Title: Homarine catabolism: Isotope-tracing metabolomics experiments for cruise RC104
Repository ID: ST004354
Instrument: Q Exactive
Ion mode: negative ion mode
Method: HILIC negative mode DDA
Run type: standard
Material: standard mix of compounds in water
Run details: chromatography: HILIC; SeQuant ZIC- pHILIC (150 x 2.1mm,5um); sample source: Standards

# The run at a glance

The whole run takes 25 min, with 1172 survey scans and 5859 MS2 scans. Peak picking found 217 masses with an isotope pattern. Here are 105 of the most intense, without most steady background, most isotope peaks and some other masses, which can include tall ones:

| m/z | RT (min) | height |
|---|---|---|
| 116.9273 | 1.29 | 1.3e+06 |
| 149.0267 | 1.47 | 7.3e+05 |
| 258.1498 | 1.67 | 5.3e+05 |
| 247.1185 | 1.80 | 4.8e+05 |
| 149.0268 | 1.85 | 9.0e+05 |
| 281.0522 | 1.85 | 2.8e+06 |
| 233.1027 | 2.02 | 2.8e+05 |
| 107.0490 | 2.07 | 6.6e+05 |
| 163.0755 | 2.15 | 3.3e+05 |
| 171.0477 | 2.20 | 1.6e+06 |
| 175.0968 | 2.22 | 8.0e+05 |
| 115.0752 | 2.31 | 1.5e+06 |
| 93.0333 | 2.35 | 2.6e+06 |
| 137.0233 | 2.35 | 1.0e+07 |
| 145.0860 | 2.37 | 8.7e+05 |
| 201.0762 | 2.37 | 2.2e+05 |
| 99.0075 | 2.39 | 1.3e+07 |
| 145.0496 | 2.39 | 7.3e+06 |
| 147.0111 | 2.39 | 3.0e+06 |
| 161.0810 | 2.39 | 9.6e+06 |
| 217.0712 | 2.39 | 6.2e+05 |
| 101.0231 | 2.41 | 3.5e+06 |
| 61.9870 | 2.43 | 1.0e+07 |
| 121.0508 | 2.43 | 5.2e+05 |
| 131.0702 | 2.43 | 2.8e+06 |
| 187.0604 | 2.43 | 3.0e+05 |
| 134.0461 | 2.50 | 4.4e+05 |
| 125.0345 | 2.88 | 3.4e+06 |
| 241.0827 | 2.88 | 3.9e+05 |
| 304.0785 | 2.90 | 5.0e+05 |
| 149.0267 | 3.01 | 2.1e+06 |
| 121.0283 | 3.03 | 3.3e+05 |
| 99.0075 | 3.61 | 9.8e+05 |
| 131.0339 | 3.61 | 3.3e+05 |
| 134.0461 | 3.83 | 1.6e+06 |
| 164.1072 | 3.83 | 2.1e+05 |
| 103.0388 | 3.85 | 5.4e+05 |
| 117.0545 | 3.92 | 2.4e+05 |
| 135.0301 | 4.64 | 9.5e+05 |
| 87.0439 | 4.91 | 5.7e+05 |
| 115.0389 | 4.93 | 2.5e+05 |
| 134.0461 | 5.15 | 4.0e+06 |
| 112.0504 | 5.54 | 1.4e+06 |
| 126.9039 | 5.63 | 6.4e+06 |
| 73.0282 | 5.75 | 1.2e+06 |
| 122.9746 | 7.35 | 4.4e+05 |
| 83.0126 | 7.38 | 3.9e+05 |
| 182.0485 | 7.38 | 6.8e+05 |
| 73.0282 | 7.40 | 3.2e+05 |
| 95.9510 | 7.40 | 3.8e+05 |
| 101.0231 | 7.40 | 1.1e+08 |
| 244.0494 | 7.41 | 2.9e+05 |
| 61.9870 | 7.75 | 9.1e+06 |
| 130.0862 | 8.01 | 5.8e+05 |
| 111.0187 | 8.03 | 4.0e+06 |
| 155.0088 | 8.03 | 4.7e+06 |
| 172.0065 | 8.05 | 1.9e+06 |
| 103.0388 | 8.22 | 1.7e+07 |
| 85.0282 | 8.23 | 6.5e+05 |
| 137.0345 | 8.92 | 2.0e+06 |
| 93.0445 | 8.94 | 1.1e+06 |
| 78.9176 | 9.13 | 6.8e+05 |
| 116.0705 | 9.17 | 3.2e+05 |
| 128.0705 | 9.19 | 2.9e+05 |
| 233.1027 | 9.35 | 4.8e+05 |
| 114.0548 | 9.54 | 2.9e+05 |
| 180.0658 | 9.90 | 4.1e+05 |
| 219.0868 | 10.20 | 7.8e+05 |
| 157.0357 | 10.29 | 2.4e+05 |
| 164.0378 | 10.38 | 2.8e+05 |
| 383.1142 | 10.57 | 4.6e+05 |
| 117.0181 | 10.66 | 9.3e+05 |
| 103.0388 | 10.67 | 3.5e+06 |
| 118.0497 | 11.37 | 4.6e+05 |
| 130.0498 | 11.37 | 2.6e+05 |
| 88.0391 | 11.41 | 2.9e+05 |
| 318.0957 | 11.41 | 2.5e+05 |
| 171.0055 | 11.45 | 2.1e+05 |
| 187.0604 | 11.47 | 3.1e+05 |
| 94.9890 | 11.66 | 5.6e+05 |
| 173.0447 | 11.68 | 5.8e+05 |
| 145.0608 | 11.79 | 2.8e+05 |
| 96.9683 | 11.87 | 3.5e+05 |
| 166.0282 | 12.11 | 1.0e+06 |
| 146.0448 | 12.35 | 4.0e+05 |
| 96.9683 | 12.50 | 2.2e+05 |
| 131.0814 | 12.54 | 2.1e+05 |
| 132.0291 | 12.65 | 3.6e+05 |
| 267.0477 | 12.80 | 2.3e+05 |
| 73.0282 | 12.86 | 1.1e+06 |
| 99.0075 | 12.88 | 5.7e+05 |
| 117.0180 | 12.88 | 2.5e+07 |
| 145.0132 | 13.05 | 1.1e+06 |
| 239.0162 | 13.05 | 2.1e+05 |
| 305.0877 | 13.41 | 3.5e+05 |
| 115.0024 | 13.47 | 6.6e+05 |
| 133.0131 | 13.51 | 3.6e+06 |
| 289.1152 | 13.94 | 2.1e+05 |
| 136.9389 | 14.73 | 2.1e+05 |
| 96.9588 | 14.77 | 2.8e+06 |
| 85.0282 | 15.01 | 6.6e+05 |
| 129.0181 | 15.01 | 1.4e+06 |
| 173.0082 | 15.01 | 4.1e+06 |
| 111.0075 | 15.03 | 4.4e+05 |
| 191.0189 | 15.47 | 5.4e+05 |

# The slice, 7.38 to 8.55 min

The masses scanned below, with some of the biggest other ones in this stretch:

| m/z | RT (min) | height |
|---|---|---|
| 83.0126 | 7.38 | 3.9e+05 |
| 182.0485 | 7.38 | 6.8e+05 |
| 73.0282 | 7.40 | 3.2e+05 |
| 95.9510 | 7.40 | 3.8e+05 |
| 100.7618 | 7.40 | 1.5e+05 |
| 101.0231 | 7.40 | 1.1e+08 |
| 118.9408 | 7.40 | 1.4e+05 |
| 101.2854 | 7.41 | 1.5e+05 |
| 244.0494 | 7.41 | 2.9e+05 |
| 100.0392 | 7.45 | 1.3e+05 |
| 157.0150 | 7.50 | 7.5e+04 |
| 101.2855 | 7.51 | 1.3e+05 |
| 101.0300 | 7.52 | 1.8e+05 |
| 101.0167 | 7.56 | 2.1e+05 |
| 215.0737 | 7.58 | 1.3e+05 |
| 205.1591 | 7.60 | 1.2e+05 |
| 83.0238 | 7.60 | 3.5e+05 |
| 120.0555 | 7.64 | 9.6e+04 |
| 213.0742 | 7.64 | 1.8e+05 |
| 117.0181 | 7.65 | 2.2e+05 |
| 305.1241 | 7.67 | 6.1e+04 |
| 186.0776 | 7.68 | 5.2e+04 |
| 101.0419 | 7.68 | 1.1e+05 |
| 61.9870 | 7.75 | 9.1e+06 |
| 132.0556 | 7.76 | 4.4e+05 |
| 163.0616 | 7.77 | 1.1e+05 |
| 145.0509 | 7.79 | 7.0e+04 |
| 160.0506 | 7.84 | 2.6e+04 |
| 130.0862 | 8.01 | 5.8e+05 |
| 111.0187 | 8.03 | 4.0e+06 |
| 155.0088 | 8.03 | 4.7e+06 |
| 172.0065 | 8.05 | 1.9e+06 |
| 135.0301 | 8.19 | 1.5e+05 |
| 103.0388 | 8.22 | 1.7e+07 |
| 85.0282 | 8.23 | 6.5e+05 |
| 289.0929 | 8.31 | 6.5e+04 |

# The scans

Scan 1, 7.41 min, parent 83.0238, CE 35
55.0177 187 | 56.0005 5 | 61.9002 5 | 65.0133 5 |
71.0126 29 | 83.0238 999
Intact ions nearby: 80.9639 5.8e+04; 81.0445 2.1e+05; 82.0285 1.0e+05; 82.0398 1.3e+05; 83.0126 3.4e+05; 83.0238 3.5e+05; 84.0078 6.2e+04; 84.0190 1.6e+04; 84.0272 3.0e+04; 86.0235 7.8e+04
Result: Likely formula C3H4N2O ([M-H]-, ion C3H3N2O-).

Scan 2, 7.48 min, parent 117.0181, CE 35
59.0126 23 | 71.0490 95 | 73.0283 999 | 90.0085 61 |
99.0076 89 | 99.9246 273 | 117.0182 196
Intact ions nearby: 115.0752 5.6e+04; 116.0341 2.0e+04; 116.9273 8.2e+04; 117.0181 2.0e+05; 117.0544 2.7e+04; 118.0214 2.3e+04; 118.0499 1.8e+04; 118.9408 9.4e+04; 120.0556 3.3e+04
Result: Likely Succinic acid, O=C(O)CCC(=O)O (C4H6O4, [M-H]-). Confidence 0.71.
Ranked candidates for C4H6O4 [M-H]-: 71% Succinic acid, O=C(O)CCC(=O)O; 29% something else
Annotated peaks: 117.0182 C4H5O4- (precursor); 99.0076 C4H3O3- loss of H2O; 73.0283 C3H5O2- loss of CO2

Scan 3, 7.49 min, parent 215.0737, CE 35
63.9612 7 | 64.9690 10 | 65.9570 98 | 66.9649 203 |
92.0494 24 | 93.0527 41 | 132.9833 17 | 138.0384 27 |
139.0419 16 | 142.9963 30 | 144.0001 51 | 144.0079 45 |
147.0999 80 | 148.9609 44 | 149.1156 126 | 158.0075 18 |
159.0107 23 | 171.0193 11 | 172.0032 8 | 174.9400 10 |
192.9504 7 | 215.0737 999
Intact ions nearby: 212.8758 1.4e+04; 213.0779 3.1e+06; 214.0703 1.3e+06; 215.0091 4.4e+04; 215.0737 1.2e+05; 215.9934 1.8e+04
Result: Precursor loses C4H8 to 159.0107.

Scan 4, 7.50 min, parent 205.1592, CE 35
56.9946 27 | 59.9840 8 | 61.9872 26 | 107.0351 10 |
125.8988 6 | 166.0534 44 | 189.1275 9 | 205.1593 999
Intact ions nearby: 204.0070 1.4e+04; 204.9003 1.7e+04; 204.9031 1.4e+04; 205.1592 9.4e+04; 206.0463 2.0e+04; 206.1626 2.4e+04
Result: Ion formula probably C14H21O-.

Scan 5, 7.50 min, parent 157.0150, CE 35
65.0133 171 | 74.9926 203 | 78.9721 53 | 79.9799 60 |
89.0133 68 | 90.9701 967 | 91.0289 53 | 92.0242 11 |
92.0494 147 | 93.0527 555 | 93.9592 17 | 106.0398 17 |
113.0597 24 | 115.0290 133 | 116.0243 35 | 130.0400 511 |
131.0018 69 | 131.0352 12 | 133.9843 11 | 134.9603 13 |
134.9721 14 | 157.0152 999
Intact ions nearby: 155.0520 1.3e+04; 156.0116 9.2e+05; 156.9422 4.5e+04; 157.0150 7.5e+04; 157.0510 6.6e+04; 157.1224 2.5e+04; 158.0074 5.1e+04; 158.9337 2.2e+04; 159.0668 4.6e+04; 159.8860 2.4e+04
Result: Fragments with one fitting formula: 92.0494 C6H6N-, 91.0289 C5H3N2-. The spectrum may be mixed.

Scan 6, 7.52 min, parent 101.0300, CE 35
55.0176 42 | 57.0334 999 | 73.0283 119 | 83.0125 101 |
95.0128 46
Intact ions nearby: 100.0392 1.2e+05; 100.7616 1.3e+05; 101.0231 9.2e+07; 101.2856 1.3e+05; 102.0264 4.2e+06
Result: No annotation. The spectrum may be mixed.

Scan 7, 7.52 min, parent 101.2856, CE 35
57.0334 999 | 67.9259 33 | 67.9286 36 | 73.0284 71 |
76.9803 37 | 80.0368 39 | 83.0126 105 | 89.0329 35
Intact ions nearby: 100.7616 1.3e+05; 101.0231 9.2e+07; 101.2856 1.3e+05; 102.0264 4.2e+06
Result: No annotation. The spectrum may be mixed.

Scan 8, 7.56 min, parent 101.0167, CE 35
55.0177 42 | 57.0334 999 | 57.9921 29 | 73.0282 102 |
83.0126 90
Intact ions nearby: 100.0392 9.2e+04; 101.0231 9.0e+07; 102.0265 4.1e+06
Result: Unassigned. The spectrum may be mixed.

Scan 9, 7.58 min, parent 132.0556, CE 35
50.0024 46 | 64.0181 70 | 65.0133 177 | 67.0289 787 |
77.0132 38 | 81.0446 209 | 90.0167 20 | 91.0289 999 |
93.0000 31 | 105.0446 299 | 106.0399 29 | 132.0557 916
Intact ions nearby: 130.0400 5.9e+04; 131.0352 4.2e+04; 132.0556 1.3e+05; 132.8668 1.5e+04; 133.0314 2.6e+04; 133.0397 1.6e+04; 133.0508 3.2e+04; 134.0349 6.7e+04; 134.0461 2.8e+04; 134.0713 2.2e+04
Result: Ion formula probably C7H6N3-. The call may need more than this one scan. Confidence 0.60.
Annotated peaks: 132.0557 C7H6N3- (precursor); 105.0446 C6H5N2- loss of HCN; 91.0289 C5H3N2- loss of C2H3N; 67.0289 C3H3N2- loss of C4H3N; 65.0133 C3HN2- loss of C4H5N; 64.0181 C4H2N- loss of C3H4N2; 50.0024 C3N- loss of C4H6N2

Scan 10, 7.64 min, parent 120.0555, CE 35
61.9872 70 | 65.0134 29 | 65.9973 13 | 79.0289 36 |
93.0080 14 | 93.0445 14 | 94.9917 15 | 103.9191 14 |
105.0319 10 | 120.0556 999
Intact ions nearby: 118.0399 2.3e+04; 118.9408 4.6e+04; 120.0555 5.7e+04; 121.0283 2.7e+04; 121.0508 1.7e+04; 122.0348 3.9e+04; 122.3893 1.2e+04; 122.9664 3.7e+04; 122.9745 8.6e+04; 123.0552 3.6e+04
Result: Precursor loses HCN to 93.0445. Fragments with one fitting formula: 93.0445 C5H5N2-, 79.0289 C4H3N2-.

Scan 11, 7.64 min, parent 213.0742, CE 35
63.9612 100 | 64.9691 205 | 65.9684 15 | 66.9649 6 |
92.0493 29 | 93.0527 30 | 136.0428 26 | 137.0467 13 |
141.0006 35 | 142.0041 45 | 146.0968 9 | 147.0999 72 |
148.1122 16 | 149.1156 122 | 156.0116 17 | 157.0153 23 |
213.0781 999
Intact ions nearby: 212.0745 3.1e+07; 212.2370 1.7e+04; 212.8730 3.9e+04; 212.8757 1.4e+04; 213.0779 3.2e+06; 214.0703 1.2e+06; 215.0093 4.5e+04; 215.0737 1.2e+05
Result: Fragments with one fitting formula: 92.0493 C6H6N-. The spectrum may be mixed.

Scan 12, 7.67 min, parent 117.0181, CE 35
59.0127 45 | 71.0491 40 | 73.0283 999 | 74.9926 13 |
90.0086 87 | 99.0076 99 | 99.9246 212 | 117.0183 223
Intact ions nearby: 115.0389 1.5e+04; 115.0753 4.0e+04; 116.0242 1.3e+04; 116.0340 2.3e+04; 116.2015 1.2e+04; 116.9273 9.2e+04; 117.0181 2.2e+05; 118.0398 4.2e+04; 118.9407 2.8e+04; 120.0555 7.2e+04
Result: Likely Succinic acid, O=C(O)CCC(=O)O (C4H6O4, [M-H]-). Confidence 0.71.
Ranked candidates for C4H6O4 [M-H]-: 71% Succinic acid, O=C(O)CCC(=O)O; 29% something else
Annotated peaks: 117.0183 C4H5O4- (precursor); 99.0076 C4H3O3- loss of H2O; 73.0283 C3H5O2- loss of CO2; 59.0127 C2H3O2- acetate or sugar cross-ring ion

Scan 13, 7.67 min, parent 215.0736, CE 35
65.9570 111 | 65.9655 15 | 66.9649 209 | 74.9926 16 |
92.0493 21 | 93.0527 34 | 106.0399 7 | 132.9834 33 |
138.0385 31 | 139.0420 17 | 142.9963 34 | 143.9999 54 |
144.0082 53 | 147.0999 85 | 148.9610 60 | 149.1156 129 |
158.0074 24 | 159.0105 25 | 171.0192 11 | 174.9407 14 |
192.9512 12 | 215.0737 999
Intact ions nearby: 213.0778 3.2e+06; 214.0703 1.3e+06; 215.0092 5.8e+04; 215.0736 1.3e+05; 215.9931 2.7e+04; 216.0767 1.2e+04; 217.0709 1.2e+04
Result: Precursor loses C4H8 to 159.0105.

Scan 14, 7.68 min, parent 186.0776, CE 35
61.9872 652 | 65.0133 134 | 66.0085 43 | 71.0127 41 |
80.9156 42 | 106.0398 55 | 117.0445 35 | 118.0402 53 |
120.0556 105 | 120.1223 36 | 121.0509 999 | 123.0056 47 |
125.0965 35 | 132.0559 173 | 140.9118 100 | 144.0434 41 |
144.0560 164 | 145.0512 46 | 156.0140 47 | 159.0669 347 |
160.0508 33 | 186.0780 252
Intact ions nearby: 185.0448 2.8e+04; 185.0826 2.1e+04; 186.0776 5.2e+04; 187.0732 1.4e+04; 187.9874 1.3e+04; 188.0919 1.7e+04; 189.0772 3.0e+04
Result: Ion formula probably C9H8N5-. This scan alone may not settle the call. Confidence 0.82.
Annotated peaks: 186.0780 C9H8N5- (precursor); 159.0669 C8H7N4- loss of HCN; 145.0512 C7H5N4- loss of C2H3N; 144.0560 C8H6N3- loss of CH2N2; 132.0559 C7H6N3- loss of C2H2N2; 121.0509 C5H5N4- loss of C4H3N; 120.0556 C6H6N3- loss of C3H2N2; 118.0402 C6H4N3- loss of C3H4N2; 106.0398 C5H4N3- loss of C4H4N2; 65.0133 C3HN2-

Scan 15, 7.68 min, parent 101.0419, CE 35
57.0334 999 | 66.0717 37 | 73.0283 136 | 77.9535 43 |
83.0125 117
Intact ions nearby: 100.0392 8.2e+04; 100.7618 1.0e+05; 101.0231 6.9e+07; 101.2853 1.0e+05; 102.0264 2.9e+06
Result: No confident match or formula. The spectrum may be mixed.

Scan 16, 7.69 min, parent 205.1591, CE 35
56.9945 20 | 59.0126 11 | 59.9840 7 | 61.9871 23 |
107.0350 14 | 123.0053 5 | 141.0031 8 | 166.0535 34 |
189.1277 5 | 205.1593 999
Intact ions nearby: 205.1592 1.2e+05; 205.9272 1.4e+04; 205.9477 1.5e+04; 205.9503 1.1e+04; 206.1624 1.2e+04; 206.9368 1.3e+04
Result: Ion formula probably C14H21O-. This scan alone may not settle the call.

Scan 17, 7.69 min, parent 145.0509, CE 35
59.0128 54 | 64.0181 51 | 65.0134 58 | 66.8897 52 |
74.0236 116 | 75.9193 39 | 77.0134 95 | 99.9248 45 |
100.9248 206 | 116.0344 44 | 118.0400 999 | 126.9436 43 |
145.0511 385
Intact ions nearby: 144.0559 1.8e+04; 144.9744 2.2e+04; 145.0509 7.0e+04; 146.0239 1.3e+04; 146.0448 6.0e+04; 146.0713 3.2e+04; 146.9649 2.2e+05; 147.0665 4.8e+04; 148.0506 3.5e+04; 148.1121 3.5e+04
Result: Likely formula C7H6N4 ([M-H]-, ion C7H5N4-). This scan alone may not settle the call. Confidence 0.92.
Annotated peaks: 145.0511 C7H5N4- (precursor); 118.0400 C6H4N3- loss of HCN; 77.0134 C4HN2- loss of C3H4N2; 65.0134 C3HN2- loss of C4H4N2; 64.0181 C4H2N- loss of C3H3N3

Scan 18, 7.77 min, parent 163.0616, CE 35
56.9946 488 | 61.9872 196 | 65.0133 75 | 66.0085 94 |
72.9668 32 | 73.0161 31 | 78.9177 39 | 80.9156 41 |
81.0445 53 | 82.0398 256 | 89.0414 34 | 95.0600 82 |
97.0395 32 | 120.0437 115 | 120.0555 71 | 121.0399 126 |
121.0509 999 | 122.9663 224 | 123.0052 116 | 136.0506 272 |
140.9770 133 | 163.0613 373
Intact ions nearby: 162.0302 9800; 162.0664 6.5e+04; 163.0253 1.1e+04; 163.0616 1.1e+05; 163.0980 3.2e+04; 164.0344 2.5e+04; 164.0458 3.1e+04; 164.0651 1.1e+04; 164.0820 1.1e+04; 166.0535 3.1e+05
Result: Ion formula probably C7H7N4O-. The call may need more than this one scan. Confidence 0.83.
Annotated peaks: 163.0613 C7H7N4O- (precursor); 136.0506 C6H6N3O- loss of HCN; 121.0509 C5H5N4- loss of C2H2O; 121.0399 C6H5N2O- loss of CH2N2; 120.0555 C6H6N3- loss of HNCO; 95.0600 C5H7N2- loss of C2N2O; 82.0398 C3H4N3- loss of C4H3NO; 81.0445 C4H5N2- loss of C3H2N2O; 65.0133 C3HN2- loss of C4H6N2O

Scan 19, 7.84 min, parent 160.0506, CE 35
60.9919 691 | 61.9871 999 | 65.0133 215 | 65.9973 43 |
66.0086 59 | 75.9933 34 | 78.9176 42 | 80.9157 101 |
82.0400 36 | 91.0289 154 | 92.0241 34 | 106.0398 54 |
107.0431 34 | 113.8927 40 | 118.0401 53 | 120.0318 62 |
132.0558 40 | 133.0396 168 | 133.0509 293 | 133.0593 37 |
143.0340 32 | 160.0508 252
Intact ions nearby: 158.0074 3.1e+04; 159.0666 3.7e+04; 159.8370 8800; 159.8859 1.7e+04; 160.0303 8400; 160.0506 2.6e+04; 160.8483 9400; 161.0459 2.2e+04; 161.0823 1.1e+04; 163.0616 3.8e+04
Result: Fragments with one fitting formula: 91.0289 C5H3N2-. The spectrum may be mixed.

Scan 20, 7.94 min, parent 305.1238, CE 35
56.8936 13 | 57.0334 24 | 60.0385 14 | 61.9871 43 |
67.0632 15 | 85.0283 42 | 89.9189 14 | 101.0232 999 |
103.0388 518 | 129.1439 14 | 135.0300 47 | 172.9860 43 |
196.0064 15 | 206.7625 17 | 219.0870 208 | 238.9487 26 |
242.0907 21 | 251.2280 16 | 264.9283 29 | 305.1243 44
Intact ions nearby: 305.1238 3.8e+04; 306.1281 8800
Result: Ion formula probably C13H21O8-. Confidence 0.74.
Annotated peaks: 305.1243 C13H21O8- (precursor); 103.0388 C4H7O3-; 101.0232 C4H5O3-; 85.0283 C4H5O2-

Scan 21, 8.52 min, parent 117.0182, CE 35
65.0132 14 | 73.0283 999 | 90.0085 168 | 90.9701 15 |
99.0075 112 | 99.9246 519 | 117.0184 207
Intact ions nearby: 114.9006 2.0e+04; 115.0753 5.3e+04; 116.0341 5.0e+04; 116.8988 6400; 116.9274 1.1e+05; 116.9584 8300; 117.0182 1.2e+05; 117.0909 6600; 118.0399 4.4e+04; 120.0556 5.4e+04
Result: Precursor loses CO2 to 73.0283. Fragments with one fitting formula: 99.0075 C4H3O3-, 73.0283 C3H5O2-. The spectrum may be mixed.

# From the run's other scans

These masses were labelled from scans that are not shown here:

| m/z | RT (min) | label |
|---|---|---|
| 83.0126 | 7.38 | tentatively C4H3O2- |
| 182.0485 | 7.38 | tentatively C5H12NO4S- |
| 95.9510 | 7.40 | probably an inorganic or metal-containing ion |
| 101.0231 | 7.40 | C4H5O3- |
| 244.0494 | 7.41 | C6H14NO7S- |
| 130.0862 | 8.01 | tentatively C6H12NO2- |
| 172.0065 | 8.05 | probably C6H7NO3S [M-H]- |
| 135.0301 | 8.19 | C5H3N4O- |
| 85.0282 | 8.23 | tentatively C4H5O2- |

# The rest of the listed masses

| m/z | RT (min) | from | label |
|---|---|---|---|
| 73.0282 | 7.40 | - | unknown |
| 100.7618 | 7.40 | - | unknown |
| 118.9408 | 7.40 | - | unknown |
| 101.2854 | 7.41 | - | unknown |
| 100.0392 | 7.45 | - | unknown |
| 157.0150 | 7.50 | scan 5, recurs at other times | unknown (perhaps background, or a peak's tail) |
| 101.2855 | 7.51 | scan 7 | unknown |
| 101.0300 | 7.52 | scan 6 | unknown |
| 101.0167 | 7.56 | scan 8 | unknown |
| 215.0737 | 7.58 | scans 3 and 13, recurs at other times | unknown (perhaps background, or a peak's tail) |
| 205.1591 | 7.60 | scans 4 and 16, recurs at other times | tentatively C14H21O- (perhaps background, or a peak's tail) |
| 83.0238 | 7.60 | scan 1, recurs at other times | probably C3H4N2O [M-H]- (perhaps background, or a peak's tail) |
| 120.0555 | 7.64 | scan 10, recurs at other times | unknown (perhaps background, or a peak's tail) |
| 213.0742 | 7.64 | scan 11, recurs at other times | unknown (perhaps background, or a peak's tail) |
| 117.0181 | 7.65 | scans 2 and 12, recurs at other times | likely Succinic acid, C4H6O4 [M-H]- (perhaps background, or a peak's tail) |
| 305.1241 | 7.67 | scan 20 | tentatively C13H21O8- |
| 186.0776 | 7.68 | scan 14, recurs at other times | tentatively C9H8N5- (perhaps background, or a peak's tail) |
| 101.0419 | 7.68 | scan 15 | unknown |
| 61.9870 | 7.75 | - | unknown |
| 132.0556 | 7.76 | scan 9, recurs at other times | tentatively C7H6N3- (perhaps background, or a peak's tail) |
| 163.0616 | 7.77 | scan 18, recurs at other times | tentatively C7H7N4O- (perhaps background, or a peak's tail) |
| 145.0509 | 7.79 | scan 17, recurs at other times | probably C7H6N4 [M-H]- (perhaps background, or a peak's tail) |
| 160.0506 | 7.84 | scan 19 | unknown |
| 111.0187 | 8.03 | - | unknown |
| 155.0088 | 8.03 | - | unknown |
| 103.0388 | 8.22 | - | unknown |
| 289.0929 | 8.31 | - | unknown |